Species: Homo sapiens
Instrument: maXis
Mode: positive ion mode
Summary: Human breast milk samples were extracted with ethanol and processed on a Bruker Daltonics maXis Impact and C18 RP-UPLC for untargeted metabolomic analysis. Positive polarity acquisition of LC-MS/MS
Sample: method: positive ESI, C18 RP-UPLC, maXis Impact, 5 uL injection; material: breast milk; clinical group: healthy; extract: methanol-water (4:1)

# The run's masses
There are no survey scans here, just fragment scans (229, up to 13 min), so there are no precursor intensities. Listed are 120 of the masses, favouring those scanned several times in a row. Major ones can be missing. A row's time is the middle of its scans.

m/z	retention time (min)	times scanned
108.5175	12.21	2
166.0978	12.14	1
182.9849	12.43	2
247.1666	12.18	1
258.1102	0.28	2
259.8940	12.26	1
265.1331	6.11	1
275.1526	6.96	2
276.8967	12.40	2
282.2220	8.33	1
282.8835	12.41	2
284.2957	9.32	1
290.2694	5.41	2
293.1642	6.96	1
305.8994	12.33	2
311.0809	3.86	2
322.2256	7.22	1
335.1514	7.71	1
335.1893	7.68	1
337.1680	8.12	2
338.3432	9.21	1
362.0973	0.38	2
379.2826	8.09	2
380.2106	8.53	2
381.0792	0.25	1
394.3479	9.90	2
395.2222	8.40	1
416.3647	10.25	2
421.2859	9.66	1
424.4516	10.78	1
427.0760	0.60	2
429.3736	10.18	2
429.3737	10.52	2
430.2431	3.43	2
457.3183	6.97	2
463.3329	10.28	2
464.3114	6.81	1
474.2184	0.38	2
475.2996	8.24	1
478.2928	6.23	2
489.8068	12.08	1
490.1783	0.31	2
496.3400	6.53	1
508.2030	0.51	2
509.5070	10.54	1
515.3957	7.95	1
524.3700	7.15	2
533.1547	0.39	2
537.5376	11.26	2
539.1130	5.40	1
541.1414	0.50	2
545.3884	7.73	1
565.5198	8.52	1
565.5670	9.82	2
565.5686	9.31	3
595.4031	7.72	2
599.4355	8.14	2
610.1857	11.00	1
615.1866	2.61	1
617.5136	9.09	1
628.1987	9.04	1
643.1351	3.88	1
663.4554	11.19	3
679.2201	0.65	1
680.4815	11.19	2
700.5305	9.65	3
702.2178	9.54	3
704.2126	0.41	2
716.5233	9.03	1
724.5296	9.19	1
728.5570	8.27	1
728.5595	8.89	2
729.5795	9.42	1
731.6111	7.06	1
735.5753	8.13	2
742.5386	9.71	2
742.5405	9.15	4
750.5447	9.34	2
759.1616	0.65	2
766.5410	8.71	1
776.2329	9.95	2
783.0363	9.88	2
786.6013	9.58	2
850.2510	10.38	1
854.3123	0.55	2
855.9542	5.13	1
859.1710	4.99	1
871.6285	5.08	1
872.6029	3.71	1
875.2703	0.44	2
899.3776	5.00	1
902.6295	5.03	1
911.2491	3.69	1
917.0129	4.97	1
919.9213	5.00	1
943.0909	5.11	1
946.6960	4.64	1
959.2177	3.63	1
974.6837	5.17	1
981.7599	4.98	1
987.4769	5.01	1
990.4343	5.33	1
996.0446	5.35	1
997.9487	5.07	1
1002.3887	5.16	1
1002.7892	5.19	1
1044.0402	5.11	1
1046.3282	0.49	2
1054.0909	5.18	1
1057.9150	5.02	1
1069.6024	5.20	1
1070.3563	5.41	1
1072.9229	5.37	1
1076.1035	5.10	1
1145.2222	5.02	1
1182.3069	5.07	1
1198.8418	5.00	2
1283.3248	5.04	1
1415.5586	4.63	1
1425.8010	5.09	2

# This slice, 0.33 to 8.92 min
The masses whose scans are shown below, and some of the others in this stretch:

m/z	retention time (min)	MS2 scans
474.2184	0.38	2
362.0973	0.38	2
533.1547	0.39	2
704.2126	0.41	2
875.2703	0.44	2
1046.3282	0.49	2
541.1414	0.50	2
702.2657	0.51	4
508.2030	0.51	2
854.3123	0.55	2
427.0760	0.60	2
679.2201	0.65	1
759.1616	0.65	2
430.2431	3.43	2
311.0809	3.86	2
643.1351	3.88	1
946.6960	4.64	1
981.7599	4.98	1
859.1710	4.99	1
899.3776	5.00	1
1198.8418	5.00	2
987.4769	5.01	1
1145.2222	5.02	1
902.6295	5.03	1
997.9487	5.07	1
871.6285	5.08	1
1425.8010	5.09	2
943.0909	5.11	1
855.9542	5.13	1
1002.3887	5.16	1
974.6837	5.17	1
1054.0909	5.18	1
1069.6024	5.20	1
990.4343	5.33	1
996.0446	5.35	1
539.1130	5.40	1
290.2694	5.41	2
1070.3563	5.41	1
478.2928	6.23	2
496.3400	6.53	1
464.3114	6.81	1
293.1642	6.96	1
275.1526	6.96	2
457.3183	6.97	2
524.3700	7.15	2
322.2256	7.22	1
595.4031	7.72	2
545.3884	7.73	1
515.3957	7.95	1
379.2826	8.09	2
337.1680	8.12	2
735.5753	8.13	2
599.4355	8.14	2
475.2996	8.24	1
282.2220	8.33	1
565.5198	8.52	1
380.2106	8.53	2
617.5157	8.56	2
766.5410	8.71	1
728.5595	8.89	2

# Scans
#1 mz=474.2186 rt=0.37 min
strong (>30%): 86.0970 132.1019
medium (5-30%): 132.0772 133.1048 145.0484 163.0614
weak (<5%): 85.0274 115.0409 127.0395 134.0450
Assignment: Low-mass fragments fit 132.1019 C6H14NO2+, 86.0970 C5H12N+. Commonly read as 86.0970 (leucine or isoleucine immonium), though other structures fit. No confident formula. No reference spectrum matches.

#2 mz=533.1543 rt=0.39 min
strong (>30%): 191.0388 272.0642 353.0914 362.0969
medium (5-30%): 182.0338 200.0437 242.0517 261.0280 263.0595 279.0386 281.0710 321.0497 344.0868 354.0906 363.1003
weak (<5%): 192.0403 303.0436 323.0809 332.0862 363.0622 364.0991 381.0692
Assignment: Losses from the precursor: C6H12O6 to 353.0914. Ranked ion formulas (unconfirmed): C20H29N4O11S+ 0.10. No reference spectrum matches.

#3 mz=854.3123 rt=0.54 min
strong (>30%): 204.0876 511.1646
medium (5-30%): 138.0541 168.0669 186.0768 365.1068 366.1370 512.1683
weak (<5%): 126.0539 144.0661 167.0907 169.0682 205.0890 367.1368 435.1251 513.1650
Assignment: Likely formula C32H55NO25 ([M+H]+, ion C32H56NO25+). Likely class: Organooxygen compounds. This scan alone may not settle the call.
Assigned peaks: 138.0541 = C7H8NO2+; 144.0661 = C6H10NO3+; 186.0768 = C8H12NO4+; 204.0876 = C8H14NO5+; 365.1068 = C14H21O11+; 511.1646 = C20H31O15+; 513.1650 = C16H33O18+
Structure candidates for C32H55NO25 [M+H]+, most likely first: CC(=O)NC1C(OC2C(CO)OC(OC3C(CO)OC(O)C(O)C3O)C(O)C2O)OC(CO)C(OC2OC(CO)C(O)C(O)C2O)C1OC1OC(C)C(O)C(O)C1O 0.05; Glycan LNFP III, CC(=O)NC1C(OC2C(O)C(CO)OC(OC3C(CO)OC(O)C(O)C3O)C2O)OC(CO)C(OC2OC(CO)C(O)C(O)C2O)C1OC1OC(C)C(O)C(O)C1O 0.05; Glycan LNFP I, CC(=O)NC1C(OC2C(O)C(CO)OC(OC3C(CO)OC(O)C(O)C3O)C2O)OC(CO)C(O)C1OC1OC(CO)C(O)C(O)C1OC1OC(C)C(O)C(O)C1O 0.04; Lacto-N-fucopentaose-2, CC(=O)NC1C(OC2C(O)C(CO)OC(OC(C(O)CO)C(O)C(O)C=O)C2O)OC(CO)C(OC2OC(C)C(O)C(O)C2O)C1OC1OC(CO)C(O)C(O)C1O 0.04; CC(=O)NC1C(OC2C(O)C(CO)OC(OC3C(CO)OC(O)C(O)C3O)C2O)OC(CO)C(OC2OC(C)C(O)C(O)C2O)C1OC1OC(CO)C(O)C(O)C1O 0.03; not listed 0.79

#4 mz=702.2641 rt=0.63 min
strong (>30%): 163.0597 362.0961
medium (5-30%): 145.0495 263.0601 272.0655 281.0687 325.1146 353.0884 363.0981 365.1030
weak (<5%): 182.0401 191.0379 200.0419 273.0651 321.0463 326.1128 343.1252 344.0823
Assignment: No confident formula. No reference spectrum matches.

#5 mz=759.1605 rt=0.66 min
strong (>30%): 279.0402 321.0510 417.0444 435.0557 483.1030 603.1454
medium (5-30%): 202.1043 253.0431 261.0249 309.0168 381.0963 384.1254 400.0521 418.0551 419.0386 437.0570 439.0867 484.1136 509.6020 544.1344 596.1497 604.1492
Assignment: Losses from the precursor: C12H20O10 to 435.0557. No confident formula. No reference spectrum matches.

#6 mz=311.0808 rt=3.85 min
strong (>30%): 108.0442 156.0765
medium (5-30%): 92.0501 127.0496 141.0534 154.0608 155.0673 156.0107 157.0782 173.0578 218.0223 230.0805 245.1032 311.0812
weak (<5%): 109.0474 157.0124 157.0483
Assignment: [M+H]+ of C12H14N4O4S, probably Sulfadimethoxine, COc1cc(NS(=O)(=O)c2ccc(N)cc2)nc(OC)n1. Likely class: Benzene and substituted derivatives.
Assigned peaks: 92.0501 = C6H6N+ (piece *c1ccc(N)cc1); 108.0442 = C6H6NO+; 127.0496 = C5H7N2O2+ loss of C7H8N2O2S; 154.0608 = C6H8N3O2+ (piece *Nc1cc(OC)nc(OC)n1); 156.0107 = C6H6NO2S+ (piece *S(=O)(=O)c1ccc(N)cc1); 156.0765 = C6H10N3O2+ (piece *Nc1cc(OC)nc(OC)n1); 173.0578 = C9H7N3O+•; 218.0223 = C6H8N3O4S+ (piece *S(=O)(=O)Nc1cc(OC)nc(OC)n1); 245.1032 = C12H13N4O2+ loss of H2O2S; 311.0812 = C12H15N4O4S+ precursor
Structure candidates for C12H14N4O4S [M+H]+, most likely first: Sulfadimethoxine, COc1cc(NS(=O)(=O)c2ccc(N)cc2)nc(OC)n1 0.78; sulphamoprine, COc1cc(OC)nc(NS(=O)(=O)c2ccc(N)cc2)n1 0.09; Sulfadoxine, COc1ncnc(NS(=O)(=O)c2ccc(N)cc2)c1OC 0.05; not listed 0.08

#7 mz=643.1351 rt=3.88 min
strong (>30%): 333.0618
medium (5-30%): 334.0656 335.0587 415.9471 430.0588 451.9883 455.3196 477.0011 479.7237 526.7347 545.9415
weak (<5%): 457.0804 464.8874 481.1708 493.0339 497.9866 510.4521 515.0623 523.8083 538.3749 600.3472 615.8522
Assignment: Elutes with scan 6, and together they fit one molecule, C12H14N4O4S, as [M+H]+ there and [2M+Na]+ here. That would make the ion C24H28N8NaO8S2+.

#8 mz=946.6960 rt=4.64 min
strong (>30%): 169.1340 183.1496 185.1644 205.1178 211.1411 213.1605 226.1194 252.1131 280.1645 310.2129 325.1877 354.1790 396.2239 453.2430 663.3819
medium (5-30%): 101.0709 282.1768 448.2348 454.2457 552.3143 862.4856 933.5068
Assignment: Low-mass fragments fit 169.1340 C9H17N2O+, 101.0709 C4H9N2O+. No confident formula. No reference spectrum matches.

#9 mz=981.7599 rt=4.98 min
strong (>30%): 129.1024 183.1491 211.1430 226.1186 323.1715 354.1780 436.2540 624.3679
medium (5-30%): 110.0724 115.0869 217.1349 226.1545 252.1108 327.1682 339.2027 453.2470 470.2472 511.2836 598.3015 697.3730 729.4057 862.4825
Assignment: Low-mass fragments fit 129.1024 C6H13N2O+, 115.0869 C5H11N2O+. No confident formula. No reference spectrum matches.

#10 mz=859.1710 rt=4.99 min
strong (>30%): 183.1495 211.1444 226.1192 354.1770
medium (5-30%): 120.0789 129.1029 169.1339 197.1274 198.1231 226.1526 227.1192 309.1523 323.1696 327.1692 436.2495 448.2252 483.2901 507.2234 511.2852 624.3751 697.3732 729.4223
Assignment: Low-mass fragments fit 169.1339 C9H17N2O+, 129.1029 C6H13N2O+. No confident formula. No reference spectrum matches.

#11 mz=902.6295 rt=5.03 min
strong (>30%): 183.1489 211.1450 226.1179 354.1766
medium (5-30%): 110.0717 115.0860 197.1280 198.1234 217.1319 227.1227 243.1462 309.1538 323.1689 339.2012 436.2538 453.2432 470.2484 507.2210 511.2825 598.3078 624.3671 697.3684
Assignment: Low-mass fragments fit 115.0860 C5H11N2O+. No confident formula. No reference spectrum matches.

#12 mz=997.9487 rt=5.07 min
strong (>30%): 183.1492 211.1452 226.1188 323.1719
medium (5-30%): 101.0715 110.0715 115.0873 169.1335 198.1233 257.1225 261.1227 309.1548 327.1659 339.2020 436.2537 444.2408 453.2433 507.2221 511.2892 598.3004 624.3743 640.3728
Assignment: Low-mass fragments fit 115.0873 C5H11N2O+, 101.0715 C4H9N2O+. No confident formula. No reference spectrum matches.

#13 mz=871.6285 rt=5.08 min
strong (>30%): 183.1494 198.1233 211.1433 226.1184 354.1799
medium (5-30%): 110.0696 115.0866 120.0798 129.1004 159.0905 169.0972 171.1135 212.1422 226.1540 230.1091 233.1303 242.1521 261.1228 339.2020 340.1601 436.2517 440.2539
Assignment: Low-mass fragments fit 169.0972 C8H13N2O2+, 115.0866 C5H11N2O+. No confident formula. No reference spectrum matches.

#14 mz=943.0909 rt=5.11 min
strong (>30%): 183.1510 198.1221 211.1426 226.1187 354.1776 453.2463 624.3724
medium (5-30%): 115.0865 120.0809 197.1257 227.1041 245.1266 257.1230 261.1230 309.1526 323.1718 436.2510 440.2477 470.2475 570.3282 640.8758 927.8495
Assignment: Low-mass fragments fit 120.0809 C8H10N+, 115.0865 C5H11N2O+. Commonly read as 120.0809 (phenylalanine immonium), though other structures fit. No confident formula. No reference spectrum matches.

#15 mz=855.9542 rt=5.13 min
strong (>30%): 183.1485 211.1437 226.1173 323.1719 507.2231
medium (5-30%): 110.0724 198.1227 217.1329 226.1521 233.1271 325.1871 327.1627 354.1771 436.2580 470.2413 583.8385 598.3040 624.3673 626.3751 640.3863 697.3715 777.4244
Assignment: No confident formula. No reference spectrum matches.

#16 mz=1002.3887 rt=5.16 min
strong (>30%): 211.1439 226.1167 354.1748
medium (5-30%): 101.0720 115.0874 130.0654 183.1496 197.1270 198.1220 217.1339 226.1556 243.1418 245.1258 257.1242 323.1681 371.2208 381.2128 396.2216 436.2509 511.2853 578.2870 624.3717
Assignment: Low-mass fragments fit 130.0654 C9H8N+, 115.0874 C5H11N2O+. Commonly read as 130.0654 (indole methylene), though other structures fit. No confident formula. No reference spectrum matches.

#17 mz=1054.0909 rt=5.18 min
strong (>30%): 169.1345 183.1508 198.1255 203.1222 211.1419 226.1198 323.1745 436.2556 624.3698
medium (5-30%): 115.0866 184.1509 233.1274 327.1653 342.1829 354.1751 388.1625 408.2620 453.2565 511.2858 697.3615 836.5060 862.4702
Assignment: Low-mass fragments fit 115.0866 C5H11N2O+. No confident formula. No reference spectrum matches.

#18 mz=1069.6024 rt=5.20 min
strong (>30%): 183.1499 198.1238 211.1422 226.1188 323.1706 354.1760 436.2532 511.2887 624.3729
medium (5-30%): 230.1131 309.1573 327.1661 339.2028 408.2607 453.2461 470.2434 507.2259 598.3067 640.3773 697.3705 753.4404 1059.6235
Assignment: No confident formula. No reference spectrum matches.

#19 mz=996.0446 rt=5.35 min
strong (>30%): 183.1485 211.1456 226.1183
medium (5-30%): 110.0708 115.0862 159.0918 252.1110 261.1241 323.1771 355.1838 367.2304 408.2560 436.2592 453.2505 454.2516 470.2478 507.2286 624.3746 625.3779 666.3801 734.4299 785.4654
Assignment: Low-mass fragments fit 159.0918 C10H11N2+, 115.0862 C5H11N2O+, 110.0708 C5H8N3+. Commonly read as 110.0708 (histidine immonium), though other structures fit. No confident formula. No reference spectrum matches.

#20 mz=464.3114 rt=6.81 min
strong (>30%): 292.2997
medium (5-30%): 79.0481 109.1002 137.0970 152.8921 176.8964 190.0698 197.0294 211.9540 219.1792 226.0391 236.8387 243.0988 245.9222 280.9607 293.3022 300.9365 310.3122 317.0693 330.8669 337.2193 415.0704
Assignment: Tentatively the lipid LPE O-18:2 (C23H46NO6P, [M+H]+). This scan alone may not settle the call.
Assigned peaks: 109.1002 = C8H13+; 137.0970 = C9H13O+; 243.0988 = C8H20O6P+; 292.2997 = C20H38N+ loss of C3H9O6P

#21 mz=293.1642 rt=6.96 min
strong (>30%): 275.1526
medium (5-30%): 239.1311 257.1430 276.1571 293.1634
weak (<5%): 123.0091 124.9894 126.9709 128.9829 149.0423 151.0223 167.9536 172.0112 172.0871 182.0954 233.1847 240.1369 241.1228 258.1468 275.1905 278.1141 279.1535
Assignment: Losses from the precursor: H2O to 275.1526, 2 H2O to 257.1430. No confident formula. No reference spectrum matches.

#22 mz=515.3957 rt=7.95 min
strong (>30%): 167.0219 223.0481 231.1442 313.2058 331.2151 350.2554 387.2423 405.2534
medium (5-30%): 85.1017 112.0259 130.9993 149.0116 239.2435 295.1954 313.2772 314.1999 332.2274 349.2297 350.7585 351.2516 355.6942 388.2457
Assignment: Low-mass fragments fit 85.1017 C6H13+. No confident formula. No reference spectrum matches.

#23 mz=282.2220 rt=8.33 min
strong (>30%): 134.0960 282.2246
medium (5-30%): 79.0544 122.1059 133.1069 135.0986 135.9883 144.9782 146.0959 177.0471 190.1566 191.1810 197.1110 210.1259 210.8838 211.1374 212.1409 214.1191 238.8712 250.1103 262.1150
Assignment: Low-mass fragments fit 146.0959 C10H12N+, 134.0960 C9H12N+, 79.0544 C6H7+. Ranked ion formulas (unconfirmed): C20H28N+ 0.11. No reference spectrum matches.

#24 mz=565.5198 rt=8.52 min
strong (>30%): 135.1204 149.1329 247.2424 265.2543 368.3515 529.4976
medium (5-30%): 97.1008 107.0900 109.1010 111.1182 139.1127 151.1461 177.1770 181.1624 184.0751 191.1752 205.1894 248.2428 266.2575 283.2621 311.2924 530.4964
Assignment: Ion formula C36H69O4+; adduct and structure open. This scan alone may not settle the call.

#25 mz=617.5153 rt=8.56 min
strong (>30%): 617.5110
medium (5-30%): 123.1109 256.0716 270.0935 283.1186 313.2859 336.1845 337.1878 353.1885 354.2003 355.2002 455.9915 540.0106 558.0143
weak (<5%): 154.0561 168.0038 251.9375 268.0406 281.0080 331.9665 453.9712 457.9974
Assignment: Ion formula probably C37H70NaO5+. This scan alone may not settle the call.

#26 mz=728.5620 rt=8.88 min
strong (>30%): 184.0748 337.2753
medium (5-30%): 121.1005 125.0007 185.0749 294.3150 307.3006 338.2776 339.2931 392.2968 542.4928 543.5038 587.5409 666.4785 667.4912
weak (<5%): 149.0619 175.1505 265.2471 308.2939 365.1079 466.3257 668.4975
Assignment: Ion formula probably C41H79NO7P+. Likely class: Glycerophospholipids. This scan alone may not settle the call.
Assigned peaks: 121.1005 = C9H13+; 125.0007 = C2H6O4P+; 184.0748 = C12H10NO+; 294.3150 = C20H40N+; 307.3006 = C21H39O+; 308.2939 = C20H38NO+; 337.2753 = C21H37O3+; 339.2931 = C24H37N+•; 392.2968 = C27H38NO+; 542.4928 = C36H64NO2+; 587.5409 = C39H71O3+ loss of C2H8NO4P

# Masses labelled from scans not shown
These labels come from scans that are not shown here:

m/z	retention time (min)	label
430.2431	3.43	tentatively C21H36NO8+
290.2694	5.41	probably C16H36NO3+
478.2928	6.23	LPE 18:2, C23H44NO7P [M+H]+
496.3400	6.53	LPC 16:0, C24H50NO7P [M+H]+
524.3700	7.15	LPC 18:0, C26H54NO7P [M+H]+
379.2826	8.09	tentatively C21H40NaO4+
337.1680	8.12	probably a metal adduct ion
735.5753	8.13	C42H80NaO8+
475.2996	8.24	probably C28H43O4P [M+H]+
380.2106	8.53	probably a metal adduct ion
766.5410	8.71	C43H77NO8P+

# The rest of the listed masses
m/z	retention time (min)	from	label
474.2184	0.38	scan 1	unknown
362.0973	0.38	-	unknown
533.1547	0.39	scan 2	unknown
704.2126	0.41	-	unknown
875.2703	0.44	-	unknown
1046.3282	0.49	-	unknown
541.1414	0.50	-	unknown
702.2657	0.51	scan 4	unknown
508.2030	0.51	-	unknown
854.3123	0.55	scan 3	probably C32H55NO25 [M+H]+
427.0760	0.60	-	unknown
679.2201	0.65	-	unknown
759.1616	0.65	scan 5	unknown
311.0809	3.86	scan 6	likely Sulfadimethoxine, C12H14N4O4S [M+H]+, often an added standard
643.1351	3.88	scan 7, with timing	probably [2M+Na]+ of the molecule that gives 311.0809 (likely Sulfadimethoxine), often an added standard
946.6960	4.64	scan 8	unknown
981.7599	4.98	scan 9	unknown
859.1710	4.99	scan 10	unknown
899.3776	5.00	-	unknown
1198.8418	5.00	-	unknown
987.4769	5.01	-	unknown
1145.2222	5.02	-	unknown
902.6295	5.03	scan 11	unknown
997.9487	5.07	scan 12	unknown
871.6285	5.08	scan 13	unknown
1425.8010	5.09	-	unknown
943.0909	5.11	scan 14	unknown
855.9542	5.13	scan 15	unknown
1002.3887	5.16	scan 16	unknown
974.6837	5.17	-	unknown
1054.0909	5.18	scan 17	unknown
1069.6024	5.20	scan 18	unknown
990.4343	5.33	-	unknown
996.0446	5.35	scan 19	unknown
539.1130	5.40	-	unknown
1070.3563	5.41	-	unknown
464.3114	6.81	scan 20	tentatively LPE O-18:2, C23H46NO6P [M+H]+
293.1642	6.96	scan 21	unknown
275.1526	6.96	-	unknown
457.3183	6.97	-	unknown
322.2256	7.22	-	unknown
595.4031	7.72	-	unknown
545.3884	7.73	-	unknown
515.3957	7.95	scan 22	unknown
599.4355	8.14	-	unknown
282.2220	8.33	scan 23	unknown
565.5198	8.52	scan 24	probably C36H69O4+
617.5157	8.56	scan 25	tentatively C37H70NaO5+
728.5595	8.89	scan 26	tentatively C41H79NO7P+

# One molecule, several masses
- At 3.86 min, 2 masses probably come from one molecule, likely Sulfadimethoxine (C12H14N4O4S), often an added standard: 311.0809 [M+H]+ and 643.1351 [2M+Na]+.